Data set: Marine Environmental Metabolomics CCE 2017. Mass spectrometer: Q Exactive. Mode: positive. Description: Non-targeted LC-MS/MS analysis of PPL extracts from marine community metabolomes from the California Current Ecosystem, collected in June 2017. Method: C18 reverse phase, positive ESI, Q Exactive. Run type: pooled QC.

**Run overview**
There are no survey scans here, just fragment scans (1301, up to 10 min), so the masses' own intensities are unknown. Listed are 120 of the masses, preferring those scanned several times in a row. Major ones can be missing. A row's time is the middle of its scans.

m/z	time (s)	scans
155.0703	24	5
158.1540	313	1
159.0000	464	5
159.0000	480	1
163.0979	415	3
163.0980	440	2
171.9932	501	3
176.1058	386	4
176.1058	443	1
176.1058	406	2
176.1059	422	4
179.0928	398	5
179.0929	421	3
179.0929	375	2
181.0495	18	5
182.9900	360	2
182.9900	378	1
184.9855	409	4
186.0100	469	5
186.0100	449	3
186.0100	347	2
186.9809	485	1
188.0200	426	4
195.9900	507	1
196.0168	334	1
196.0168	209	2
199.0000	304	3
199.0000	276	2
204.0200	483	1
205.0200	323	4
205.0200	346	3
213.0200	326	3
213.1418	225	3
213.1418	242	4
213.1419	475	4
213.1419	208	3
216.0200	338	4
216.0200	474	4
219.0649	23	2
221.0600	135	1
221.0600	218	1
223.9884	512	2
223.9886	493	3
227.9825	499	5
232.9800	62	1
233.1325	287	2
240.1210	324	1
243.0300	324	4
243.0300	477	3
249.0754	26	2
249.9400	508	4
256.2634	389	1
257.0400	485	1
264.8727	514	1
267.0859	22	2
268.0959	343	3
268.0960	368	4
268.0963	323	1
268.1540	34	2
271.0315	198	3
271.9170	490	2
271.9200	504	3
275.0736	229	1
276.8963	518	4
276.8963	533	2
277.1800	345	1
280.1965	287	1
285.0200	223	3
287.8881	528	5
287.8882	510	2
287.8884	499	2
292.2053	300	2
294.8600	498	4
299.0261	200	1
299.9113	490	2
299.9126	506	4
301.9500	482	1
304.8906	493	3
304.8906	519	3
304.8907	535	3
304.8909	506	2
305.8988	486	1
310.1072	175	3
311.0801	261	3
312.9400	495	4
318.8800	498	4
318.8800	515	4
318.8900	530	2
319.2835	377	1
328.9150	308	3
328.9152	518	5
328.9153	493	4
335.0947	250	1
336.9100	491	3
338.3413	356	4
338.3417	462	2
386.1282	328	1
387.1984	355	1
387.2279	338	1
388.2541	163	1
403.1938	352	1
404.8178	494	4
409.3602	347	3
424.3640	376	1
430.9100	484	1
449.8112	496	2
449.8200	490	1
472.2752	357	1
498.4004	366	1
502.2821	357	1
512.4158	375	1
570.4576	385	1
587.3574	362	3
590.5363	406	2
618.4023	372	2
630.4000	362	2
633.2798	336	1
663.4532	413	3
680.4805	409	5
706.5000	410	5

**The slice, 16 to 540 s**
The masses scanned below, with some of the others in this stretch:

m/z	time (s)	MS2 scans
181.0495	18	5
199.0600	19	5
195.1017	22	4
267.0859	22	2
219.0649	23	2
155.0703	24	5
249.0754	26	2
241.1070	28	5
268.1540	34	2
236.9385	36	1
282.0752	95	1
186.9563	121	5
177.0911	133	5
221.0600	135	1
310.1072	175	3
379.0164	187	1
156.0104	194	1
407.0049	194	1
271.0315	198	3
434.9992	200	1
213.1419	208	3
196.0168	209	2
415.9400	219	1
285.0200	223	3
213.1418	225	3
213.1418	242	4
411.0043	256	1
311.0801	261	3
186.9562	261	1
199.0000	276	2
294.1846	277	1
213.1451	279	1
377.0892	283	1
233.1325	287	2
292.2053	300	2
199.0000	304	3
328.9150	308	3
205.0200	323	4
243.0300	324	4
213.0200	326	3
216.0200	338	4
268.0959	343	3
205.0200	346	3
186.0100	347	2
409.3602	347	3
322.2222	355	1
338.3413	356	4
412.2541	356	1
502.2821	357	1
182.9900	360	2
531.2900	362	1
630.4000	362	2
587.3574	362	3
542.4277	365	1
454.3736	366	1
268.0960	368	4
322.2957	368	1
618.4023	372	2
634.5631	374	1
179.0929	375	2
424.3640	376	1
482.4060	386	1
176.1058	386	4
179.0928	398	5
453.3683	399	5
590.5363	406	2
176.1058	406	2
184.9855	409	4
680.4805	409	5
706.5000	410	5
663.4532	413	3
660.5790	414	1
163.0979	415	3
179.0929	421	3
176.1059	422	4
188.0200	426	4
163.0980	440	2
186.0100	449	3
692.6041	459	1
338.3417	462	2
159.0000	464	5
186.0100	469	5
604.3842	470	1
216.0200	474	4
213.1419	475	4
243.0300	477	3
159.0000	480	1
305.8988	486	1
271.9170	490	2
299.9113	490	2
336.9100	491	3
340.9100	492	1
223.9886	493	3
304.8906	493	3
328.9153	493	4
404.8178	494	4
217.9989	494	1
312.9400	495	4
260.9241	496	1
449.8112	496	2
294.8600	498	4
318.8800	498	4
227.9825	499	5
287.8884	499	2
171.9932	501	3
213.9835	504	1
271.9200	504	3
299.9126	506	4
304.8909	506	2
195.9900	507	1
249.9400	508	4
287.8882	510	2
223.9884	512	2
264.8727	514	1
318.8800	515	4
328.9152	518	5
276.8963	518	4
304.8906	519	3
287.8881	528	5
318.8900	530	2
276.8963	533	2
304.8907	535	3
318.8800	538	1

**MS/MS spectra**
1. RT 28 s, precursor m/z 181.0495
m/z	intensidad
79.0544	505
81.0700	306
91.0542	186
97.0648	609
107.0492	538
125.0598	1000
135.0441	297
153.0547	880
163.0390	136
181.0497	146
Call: Composition C9H9O4+; not identified further. Estimated probability 1.00.
Annotated peaks:
79.0544: C6H7+
81.0700: C6H9+
91.0542: C7H7+
97.0648: C6H9O+
107.0492: C7H7O+
125.0598: C7H9O2+
135.0441: C8H7O2+
153.0547: C8H9O3+
163.0390: C9H7O3+
181.0497: precursor

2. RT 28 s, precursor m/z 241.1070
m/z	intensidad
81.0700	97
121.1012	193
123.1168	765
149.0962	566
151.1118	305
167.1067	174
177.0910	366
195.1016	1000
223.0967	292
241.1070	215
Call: C12H17O5+; most likely C12H16O5 as [M+H]+. No structure assigned. Estimated probability 0.99.
Annotated peaks:
81.0700: C6H9+
121.1012: C9H13+
123.1168: C9H15+
149.0962: C10H13O+
151.1118: C10H15O+
167.1067: C10H15O2+
177.0910: C11H13O2+
195.1016: C11H15O3+
223.0967: C12H15O4+
241.1070: precursor

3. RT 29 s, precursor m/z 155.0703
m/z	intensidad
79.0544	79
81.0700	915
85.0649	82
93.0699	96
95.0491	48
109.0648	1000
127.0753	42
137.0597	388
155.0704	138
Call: Composition C8H11O3+; not identified further. Estimated probability 1.00.
Annotated peaks:
79.0544: C6H7+
81.0700: C6H9+
85.0649: C5H9O+
93.0699: C7H9+
95.0491: C6H7O+
109.0648: C7H9O+
127.0753: C7H11O2+
137.0597: C8H9O2+
155.0704: precursor

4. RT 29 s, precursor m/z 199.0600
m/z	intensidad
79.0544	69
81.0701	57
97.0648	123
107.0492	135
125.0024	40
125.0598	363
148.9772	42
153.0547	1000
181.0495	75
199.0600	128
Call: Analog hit: 4,6,8-trihydroxy-3-methyl-3,4-dihydroisochromen-1-one | CC1OC(=O)c2c(O)cc(O)cc2C1O | [M+H]+ | delta -12.0000 | -C. Ion C9H11O5+, neutral C9H10O5. The formula is firmer than the structure.
Annotated peaks:
79.0544: C6H7+
81.0701: C6H9+
97.0648: C6H9O+
107.0492: C7H7O+
125.0598: C7H9O2+
153.0547: C8H9O3+
181.0495: C9H9O4+
199.0600: precursor

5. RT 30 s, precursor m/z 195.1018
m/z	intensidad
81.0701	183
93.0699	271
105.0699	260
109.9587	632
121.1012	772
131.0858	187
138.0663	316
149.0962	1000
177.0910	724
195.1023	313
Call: Composition C11H15O3+; not identified further. Estimated probability 1.00.
Annotated peaks:
81.0701: C6H9+
93.0699: C7H9+
105.0699: C8H9+
121.1012: C9H13+
131.0858: C10H11+
149.0962: C10H13O+
177.0910: C11H13O2+
195.1023: precursor

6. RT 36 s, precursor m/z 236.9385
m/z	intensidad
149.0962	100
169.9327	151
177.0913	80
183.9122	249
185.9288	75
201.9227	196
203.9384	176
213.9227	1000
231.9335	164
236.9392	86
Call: Reads as inorganic or metal-containing ion. Estimated probability 0.80.

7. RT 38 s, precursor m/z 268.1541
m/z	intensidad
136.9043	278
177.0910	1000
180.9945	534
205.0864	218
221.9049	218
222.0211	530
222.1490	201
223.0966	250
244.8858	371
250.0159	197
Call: Tentative composition C14H22NO4+. Much of the strong signal is not assigned to this ion.

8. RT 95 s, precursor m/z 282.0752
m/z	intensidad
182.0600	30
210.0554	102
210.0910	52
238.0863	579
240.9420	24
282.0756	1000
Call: C16H12NO4+; most likely C16H11NO4 as [M+H]+. No structure assigned. Estimated probability 0.81.
Annotated peaks:
182.0600: C12H8NO+
210.0554: C13H8NO2+
210.0910: C14H12NO+
238.0863: C15H12NO2+
282.0756: precursor

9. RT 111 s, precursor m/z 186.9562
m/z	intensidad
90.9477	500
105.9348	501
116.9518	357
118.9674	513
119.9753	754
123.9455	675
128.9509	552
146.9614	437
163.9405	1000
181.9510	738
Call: Reads as inorganic or metal-containing ion. Estimated probability 0.80.

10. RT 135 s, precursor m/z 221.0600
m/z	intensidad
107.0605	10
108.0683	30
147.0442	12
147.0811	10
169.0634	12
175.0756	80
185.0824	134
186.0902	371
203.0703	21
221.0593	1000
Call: Tentative formulas, best first: C10H10ClN4+ 0.22. Mass differences fit HCl to 185.0824.

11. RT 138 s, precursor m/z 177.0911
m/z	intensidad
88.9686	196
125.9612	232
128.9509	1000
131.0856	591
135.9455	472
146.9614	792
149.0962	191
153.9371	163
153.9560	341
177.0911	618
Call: Tentative composition C11H13O2+. Much of the strong signal is not assigned to this ion.

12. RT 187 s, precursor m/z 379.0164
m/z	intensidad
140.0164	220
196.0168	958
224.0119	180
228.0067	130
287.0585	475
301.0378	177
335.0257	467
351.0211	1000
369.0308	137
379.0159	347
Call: Tentative formulas, best first: C14H11N4O5S2+ 0.15. Mass differences fit CO to 351.0211, CO2 to 335.0257.

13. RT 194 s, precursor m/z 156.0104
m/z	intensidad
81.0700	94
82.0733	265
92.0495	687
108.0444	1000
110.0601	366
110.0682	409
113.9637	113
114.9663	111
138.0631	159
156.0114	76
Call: [M+H-H2O]+ of C6H7NO3S; best candidate, uncertain: Sulfanilic acid, Nc1ccc(S(=O)(=O)O)cc1. Estimated probability 0.70.
Annotated peaks:
92.0495: C6H6N+
108.0444: C6H6NO+
113.9637: C3NO2S+
156.0114: precursor
Structure candidates for C6H7NO3S [M+H-H2O]+, most likely first:
Sulfanilic acid, Nc1ccc(S(=O)(=O)O)cc1 0.70
Aniline-2-sulfonic acid, Nc1ccccc1S(=O)(=O)O 0.03
not listed 0.27

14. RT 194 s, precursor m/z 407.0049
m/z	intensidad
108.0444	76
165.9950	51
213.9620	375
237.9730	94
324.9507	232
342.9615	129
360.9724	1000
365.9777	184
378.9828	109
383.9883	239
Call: Reads as inorganic or metal-containing ion. Estimated probability 0.80.

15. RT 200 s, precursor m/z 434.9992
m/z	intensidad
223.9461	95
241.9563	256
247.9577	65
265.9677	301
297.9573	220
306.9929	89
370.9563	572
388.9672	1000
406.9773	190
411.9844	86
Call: Reads as inorganic or metal-containing ion. Estimated probability 0.65.

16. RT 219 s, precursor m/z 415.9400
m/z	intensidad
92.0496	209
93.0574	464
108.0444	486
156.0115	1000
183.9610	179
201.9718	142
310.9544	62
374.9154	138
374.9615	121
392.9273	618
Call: Unknown.

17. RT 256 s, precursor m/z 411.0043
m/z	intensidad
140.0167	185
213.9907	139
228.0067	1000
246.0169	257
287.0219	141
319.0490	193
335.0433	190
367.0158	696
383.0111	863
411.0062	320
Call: Tentative formulas, best first: C16H12ClN2O7S+ 0.42. Mass differences fit CO to 383.0111, CO2 to 367.0158.

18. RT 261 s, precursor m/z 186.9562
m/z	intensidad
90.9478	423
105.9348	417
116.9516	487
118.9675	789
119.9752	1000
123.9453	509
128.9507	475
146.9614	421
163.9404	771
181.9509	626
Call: Reads as inorganic or metal-containing ion. Estimated probability 0.80.

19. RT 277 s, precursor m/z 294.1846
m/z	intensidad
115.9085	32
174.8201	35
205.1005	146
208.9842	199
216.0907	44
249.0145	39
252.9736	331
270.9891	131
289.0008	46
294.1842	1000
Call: Tentative composition C20H24NO+. This ion alone may not settle the call.

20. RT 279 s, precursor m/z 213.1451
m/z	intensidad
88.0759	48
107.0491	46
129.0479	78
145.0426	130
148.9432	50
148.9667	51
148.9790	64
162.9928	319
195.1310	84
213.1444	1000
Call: No annotation.

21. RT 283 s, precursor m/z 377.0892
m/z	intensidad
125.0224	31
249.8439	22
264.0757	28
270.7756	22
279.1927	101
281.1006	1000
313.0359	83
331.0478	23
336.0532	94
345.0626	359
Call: Tentative formulas, best first: C15H21O9S+ 0.23. Mass differences fit CH4O to 345.0626.

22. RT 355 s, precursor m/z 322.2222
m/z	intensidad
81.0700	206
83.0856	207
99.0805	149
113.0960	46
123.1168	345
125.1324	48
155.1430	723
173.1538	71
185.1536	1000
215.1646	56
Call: C15H32NO6+; most likely C15H28O6 as [M+NH4]+. No structure assigned. Estimated probability 0.98.
Annotated peaks:
81.0700: C6H9+
83.0856: C6H11+
99.0805: C6H11O+
113.0960: C7H13O+
123.1168: C9H15+
125.1324: C9H17+
155.1430: C10H19O+
173.1538: C10H21O2+
185.1536: C11H21O2+
215.1646: C12H23O3+
Structure candidates for C15H28O6 [M+NH4]+, most likely first:
9-(acetyloxymethoxy)nonoxymethyl acetate, CC(=O)OCOCCCCCCCCCOCOC(C)=O 0.16
not listed 0.84

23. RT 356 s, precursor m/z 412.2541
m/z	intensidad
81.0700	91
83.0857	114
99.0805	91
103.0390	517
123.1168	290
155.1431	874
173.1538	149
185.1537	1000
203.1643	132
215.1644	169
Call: C18H38NO9+; most likely C18H34O9 as [M+NH4]+. No structure assigned. Estimated probability 0.96.
Annotated peaks:
81.0700: C6H9+
83.0857: C6H11+
99.0805: C6H11O+
103.0390: C4H7O3+
123.1168: C9H15+
155.1431: C10H19O+
173.1538: C10H21O2+
185.1537: C11H21O2+
203.1643: C11H23O3+
215.1644: C12H23O3+

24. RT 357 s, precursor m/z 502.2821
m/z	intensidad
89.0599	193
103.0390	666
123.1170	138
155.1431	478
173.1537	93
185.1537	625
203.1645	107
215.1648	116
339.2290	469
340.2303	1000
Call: Mass differences fit C6H10O5 to 340.2303.

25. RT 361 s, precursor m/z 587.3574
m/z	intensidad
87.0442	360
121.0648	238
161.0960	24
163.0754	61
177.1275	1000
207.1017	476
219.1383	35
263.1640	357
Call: C34H50O8, [M+H]+, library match (level 2). SMILES C(CC(=O)OCCOCCOCCOC(=O)CCc1cc(C)c(O)c(C(C)(C)C)c1)c1cc(C)c(O)c(C(C)(C)C)c1 Isomers are not excluded.
Annotated peaks:
87.0442: C4H7O2+
121.0648: C8H9O+
163.0754: C10H11O2+
177.1275: C12H17O+ (piece *Cc1cc(C)c(O)c(C(C)(C)C)c1)
207.1017: C12H15O3+
219.1383: C14H19O2+ (piece *C(=O)CCc1cc(C)c(O)c(C(C)(C)C)c1)
263.1640: C16H23O3+ (piece *CCOC(=O)CCc1cc(C)c(O)c(C(C)(C)C)c1)

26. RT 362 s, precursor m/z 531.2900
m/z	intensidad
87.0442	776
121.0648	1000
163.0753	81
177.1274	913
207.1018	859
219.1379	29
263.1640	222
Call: Tentative formulas, best first: C37H39O3+ 0.72; C25H43N2O10+ 0.10. The first would be C37H38O3 as [M+H]+. Assuming C37H39O3+: peaks explained: 263.1640 C16H23O3+, 207.1018 C12H15O3+, 177.1274 C12H17O+, 163.0753 C10H11O2+, 121.0648 C8H9O+, 87.0442 C4H7O2+.

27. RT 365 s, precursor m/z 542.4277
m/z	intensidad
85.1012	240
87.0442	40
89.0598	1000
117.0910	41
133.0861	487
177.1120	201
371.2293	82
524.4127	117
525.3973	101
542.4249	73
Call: [M+NH4]+ of C27H56O9; a weak lead is CCCCCCCCCCCOCCOCCOCCOCCOCCOCCOCCOCCO or something close to it. Estimated probability 0.51. Class: Organooxygen compounds.
Annotated peaks:
85.1012: C6H13+
87.0442: C4H7O2+
89.0598: C4H9O2+
117.0910: C6H13O2+
133.0861: C6H13O3+
177.1120: C8H17O4+
371.2293: C16H35O9+
524.4127: C27H58NO8+
525.3973: C27H57O9+
542.4249: precursor

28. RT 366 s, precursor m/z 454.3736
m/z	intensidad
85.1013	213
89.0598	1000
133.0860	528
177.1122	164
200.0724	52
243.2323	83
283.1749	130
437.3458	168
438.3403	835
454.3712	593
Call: Composition C23H52NO7+; not identified further. Estimated probability 0.99. Class: Organooxygen compounds.
Annotated peaks:
85.1013: C6H13+
89.0598: C4H9O2+
133.0860: C6H13O3+
177.1122: C8H17O4+
243.2323: C15H31O2+
283.1749: C12H27O7+
437.3458: C23H49O7+
438.3403: C22H48NO7+
454.3712: precursor

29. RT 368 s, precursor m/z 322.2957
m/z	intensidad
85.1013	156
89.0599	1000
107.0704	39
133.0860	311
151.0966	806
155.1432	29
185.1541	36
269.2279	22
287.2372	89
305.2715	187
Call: [M+NH4]+ of C17H36O4; a weak lead is 2-[2-(2-undecoxyethoxy)ethoxy]ethanol, CCCCCCCCCCCOCCOCCOCCO or something close to it. Estimated probability 0.69.
Annotated peaks:
85.1013: C6H13+
151.0966: C6H15O4+

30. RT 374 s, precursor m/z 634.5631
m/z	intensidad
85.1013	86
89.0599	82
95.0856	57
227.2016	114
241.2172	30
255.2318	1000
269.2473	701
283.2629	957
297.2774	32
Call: Tentative composition C36H76NO7+. Estimated probability 0.66.
Annotated peaks:
85.1013: C6H13+
95.0856: C7H11+
227.2016: C14H27O2+
255.2318: C16H31O2+
269.2473: C17H33O2+
283.2629: C18H35O2+

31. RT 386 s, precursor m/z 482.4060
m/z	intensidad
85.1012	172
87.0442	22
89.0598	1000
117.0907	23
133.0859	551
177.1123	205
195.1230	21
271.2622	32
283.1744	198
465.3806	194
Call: C25H56NO7+; most likely C25H52O7 as [M+NH4]+. No structure assigned. Estimated probability 0.86. Class: Organooxygen compounds.
Annotated peaks:
85.1012: C6H13+
283.1744: C12H27O7+
465.3806: C25H53O7+
Structure candidates for C25H52O7 [M+NH4]+, most likely first:
CCCCCCCCCCCCCOCCOCCOCCOCCOCCOCCO 0.27
CCCCCCCCCCCC(C)OCCOCCOCCOCCOCCOCCO (in silico) 0.08
not listed 0.65

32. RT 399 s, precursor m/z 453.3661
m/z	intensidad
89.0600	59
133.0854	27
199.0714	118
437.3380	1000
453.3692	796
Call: Tentative formulas, best first: C26H49N2O4+ 0.31.

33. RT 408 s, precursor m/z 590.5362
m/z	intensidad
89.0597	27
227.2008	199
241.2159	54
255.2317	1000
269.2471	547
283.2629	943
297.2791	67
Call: Tentative composition C34H72NO6+. Estimated probability 0.51.
Annotated peaks:
227.2008: C14H27O2+
241.2159: C15H29O2+
255.2317: C16H31O2+
269.2471: C17H33O2+
283.2629: C18H35O2+
297.2791: C19H37O2+

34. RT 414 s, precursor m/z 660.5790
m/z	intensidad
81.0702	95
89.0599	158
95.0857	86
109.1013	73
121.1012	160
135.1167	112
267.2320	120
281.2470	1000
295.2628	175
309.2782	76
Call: Tentative formulas, best first: C38H78NO7+ 0.63. Assuming C38H78NO7+: assigned ions: 309.2782 C20H37O2+, 295.2628 C19H35O2+, 281.2470 C18H33O2+, 267.2320 C17H31O2+, 135.1167 C10H15+, 121.1012 C9H13+, 109.1013 C8H13+, 95.0857 C7H11+, 81.0702 C6H9+.

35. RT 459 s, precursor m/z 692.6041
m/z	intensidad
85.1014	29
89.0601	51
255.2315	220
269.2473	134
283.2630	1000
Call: Tentative formulas, best first: C39H82NO8+ 0.81. Assuming C39H82NO8+: assigned product ions: 283.2630 C18H35O2+, 269.2473 C17H33O2+, 255.2315 C16H31O2+.

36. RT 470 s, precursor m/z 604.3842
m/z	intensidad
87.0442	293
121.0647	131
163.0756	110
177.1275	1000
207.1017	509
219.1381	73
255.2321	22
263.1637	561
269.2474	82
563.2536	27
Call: Likely Cc1cc(CCC(=O)OCCOCCOCCOC(=O)CCc2cc(C)c(O)c(C(C)(C)C)c2)cc(C(C)(C)C)c1O (C34H50O8, [M+NH4]+). Estimated probability 0.84. Class: Benzene and substituted derivatives.
Annotated peaks:
87.0442: C4H7O2+
121.0647: C8H9O+
163.0756: C10H11O2+
177.1275: C12H17O+ (piece *Cc1cc(C)c(O)c(C(C)(C)C)c1)
207.1017: C12H15O3+
219.1381: C14H19O2+ (piece *C(=O)CCc1cc(C)c(O)c(C(C)(C)C)c1)
263.1637: C16H23O3+ (piece *CCOC(=O)CCc1cc(C)c(O)c(C(C)(C)C)c1)
269.2474: C17H33O2+
Structure candidates for C34H50O8 [M+NH4]+, most likely first:
Cc1cc(CCC(=O)OCCOCCOCCOC(=O)CCc2cc(C)c(O)c(C(C)(C)C)c2)cc(C(C)(C)C)c1O 0.84
not listed 0.16

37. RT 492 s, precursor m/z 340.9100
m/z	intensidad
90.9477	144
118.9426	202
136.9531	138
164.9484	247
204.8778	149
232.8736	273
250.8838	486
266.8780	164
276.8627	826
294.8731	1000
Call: Reads as inorganic or metal-containing ion. Estimated probability 0.80.

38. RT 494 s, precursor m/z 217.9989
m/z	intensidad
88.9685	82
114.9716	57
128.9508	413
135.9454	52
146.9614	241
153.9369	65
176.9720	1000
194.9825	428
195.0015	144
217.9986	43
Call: Reads as inorganic or metal-containing ion. Estimated probability 0.80.

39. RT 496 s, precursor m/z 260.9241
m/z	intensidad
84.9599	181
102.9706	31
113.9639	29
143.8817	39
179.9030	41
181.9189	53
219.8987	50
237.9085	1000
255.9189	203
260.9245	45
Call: Reads as inorganic or metal-containing ion. Estimated probability 0.80.

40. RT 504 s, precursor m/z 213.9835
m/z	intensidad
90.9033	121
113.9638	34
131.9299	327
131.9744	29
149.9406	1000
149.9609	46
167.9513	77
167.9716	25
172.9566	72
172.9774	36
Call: Reads as inorganic or metal-containing ion. Estimated probability 0.80.

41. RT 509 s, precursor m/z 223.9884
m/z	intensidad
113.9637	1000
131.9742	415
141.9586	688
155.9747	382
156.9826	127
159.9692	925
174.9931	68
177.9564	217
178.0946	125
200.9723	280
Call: Reads as inorganic or metal-containing ion. Estimated probability 0.80.

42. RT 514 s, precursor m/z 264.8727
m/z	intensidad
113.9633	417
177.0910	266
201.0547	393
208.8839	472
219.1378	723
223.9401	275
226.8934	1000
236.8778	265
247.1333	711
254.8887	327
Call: Mass differences fit CO to 236.8778.

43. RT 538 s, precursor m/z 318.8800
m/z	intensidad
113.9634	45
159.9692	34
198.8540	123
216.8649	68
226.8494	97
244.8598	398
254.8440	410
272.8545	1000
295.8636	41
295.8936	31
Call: Reads as inorganic or metal-containing ion. Estimated probability 0.80.

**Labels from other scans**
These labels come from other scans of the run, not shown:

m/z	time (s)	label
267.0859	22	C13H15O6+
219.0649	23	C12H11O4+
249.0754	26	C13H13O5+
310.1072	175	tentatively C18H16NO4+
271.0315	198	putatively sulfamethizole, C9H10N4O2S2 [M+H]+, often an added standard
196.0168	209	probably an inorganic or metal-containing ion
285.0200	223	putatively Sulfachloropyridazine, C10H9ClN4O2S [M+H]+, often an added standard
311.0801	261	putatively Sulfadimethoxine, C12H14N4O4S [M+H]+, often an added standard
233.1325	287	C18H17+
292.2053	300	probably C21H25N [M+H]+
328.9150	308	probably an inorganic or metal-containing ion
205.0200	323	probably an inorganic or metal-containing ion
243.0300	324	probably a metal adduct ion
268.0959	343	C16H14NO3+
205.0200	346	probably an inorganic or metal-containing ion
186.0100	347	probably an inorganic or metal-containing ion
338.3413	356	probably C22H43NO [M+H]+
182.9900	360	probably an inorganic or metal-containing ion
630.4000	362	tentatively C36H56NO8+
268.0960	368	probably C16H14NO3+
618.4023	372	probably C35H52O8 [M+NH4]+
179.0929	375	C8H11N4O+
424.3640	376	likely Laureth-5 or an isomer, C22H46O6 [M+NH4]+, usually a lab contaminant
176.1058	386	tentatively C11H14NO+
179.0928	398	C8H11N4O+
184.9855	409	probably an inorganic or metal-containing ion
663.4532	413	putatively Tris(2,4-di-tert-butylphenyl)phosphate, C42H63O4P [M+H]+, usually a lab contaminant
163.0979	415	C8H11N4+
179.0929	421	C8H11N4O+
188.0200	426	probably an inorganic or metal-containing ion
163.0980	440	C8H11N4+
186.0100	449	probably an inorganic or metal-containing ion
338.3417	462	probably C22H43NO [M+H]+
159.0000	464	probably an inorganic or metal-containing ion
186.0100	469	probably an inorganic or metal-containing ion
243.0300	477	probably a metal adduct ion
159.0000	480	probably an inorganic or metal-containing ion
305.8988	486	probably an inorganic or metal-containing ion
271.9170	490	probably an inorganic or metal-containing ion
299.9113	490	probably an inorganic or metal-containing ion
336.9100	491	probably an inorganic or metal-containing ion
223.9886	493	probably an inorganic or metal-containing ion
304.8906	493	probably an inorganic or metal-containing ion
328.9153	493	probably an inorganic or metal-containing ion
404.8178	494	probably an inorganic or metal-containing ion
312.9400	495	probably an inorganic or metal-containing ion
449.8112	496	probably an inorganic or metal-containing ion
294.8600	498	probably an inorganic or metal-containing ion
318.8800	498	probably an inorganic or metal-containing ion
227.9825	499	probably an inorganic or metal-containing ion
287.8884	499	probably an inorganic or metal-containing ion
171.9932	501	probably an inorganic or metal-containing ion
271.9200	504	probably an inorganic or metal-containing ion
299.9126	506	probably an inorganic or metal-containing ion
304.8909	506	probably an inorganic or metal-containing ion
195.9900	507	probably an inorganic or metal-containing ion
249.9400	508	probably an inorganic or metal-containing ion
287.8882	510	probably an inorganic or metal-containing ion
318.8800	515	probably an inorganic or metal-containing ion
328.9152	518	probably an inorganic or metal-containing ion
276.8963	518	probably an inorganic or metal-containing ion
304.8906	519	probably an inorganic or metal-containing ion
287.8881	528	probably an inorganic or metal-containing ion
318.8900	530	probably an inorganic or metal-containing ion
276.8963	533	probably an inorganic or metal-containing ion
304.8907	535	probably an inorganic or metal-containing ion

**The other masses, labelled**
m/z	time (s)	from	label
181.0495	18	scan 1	C9H9O4+
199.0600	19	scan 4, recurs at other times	probably C9H10O5 [M+H]+ (perhaps background, or a peak's tail)
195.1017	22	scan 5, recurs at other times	C11H15O3+ (perhaps background, or a peak's tail)
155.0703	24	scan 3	C8H11O3+
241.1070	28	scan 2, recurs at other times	probably C12H16O5 [M+H]+ (perhaps background, or a peak's tail)
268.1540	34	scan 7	tentatively C14H22NO4+ (the spectrum may be mixed)
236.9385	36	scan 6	probably an inorganic or metal-containing ion
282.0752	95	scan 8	probably C16H11NO4 [M+H]+
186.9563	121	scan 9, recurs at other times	probably an inorganic or metal-containing ion (perhaps background, or a peak's tail)
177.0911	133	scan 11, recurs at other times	tentatively C11H13O2+ (the spectrum may be mixed) (perhaps background, or a peak's tail)
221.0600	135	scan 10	unknown
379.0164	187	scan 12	unknown
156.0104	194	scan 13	tentatively Sulfanilic acid, C6H7NO3S [M+H-H2O]+, usually a lab contaminant
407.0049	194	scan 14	probably an inorganic or metal-containing ion
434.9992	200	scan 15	probably an inorganic or metal-containing ion
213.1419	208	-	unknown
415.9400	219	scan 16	unknown
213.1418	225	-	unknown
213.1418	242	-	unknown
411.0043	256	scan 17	unknown
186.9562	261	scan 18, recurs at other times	probably an inorganic or metal-containing ion (perhaps background, or a peak's tail)
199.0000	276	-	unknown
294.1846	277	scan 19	tentatively C20H24NO+
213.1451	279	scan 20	unknown
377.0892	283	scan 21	unknown
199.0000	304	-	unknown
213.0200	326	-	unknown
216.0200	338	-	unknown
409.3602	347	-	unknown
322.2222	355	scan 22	probably C15H28O6 [M+NH4]+
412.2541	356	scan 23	probably C18H34O9 [M+NH4]+
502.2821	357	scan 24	unknown
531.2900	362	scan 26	unknown
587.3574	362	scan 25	putatively Cc1cc(CCC(=O)OCCOCCOCCOC(=O)CCc2cc(C)c(O)c(C(C)(C)C)c2)cc(C(C)(C)C)c1O, C34H50O8 [M+H]+, usually a lab contaminant
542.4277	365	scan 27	tentatively CCCCCCCCCCCOCCOCCOCCOCCOCCOCCOCCOCCO or an isomer, C27H56O9 [M+NH4]+, usually a lab contaminant
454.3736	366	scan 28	C23H52NO7+, in a PEG-type series, so probably a contaminant
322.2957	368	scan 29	tentatively 2-[2-(2-undecoxyethoxy)ethoxy]ethanol or an isomer, C17H36O4 [M+NH4]+, usually a lab contaminant
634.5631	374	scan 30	tentatively C36H76NO7+
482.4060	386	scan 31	probably C25H52O7 [M+NH4]+
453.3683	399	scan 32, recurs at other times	unknown (perhaps background, or a peak's tail)
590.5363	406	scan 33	tentatively C34H72NO6+
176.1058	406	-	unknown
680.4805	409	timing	probably [M+NH4]+ of the molecule that gives 663.4532 (putatively Tris(2,4-di-tert-butylphenyl)phosphate), usually a lab contaminant
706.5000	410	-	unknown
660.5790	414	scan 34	unknown
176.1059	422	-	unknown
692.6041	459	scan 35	unknown
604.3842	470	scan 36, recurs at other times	likely Cc1cc(CCC(=O)OCCOCCOCCOC(=O)CCc2cc(C)c(O)c(C(C)(C)C)c2)cc(C(C)(C)C)c1O, C34H50O8 [M+NH4]+, usually a lab contaminant (perhaps background, or a peak's tail)
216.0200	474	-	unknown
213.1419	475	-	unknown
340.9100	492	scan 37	probably an inorganic or metal-containing ion
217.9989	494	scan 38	probably an inorganic or metal-containing ion
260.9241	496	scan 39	probably an inorganic or metal-containing ion
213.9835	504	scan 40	probably an inorganic or metal-containing ion
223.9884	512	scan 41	probably an inorganic or metal-containing ion
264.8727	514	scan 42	unknown
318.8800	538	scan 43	probably an inorganic or metal-containing ion

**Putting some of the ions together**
- At 413 s, 2 masses probably come from one molecule, putatively Tris(2,4-di-tert-butylphenyl)phosphate (C42H63O4P), usually a lab contaminant: 663.4532 [M+H]+ and 680.4805 [M+NH4]+.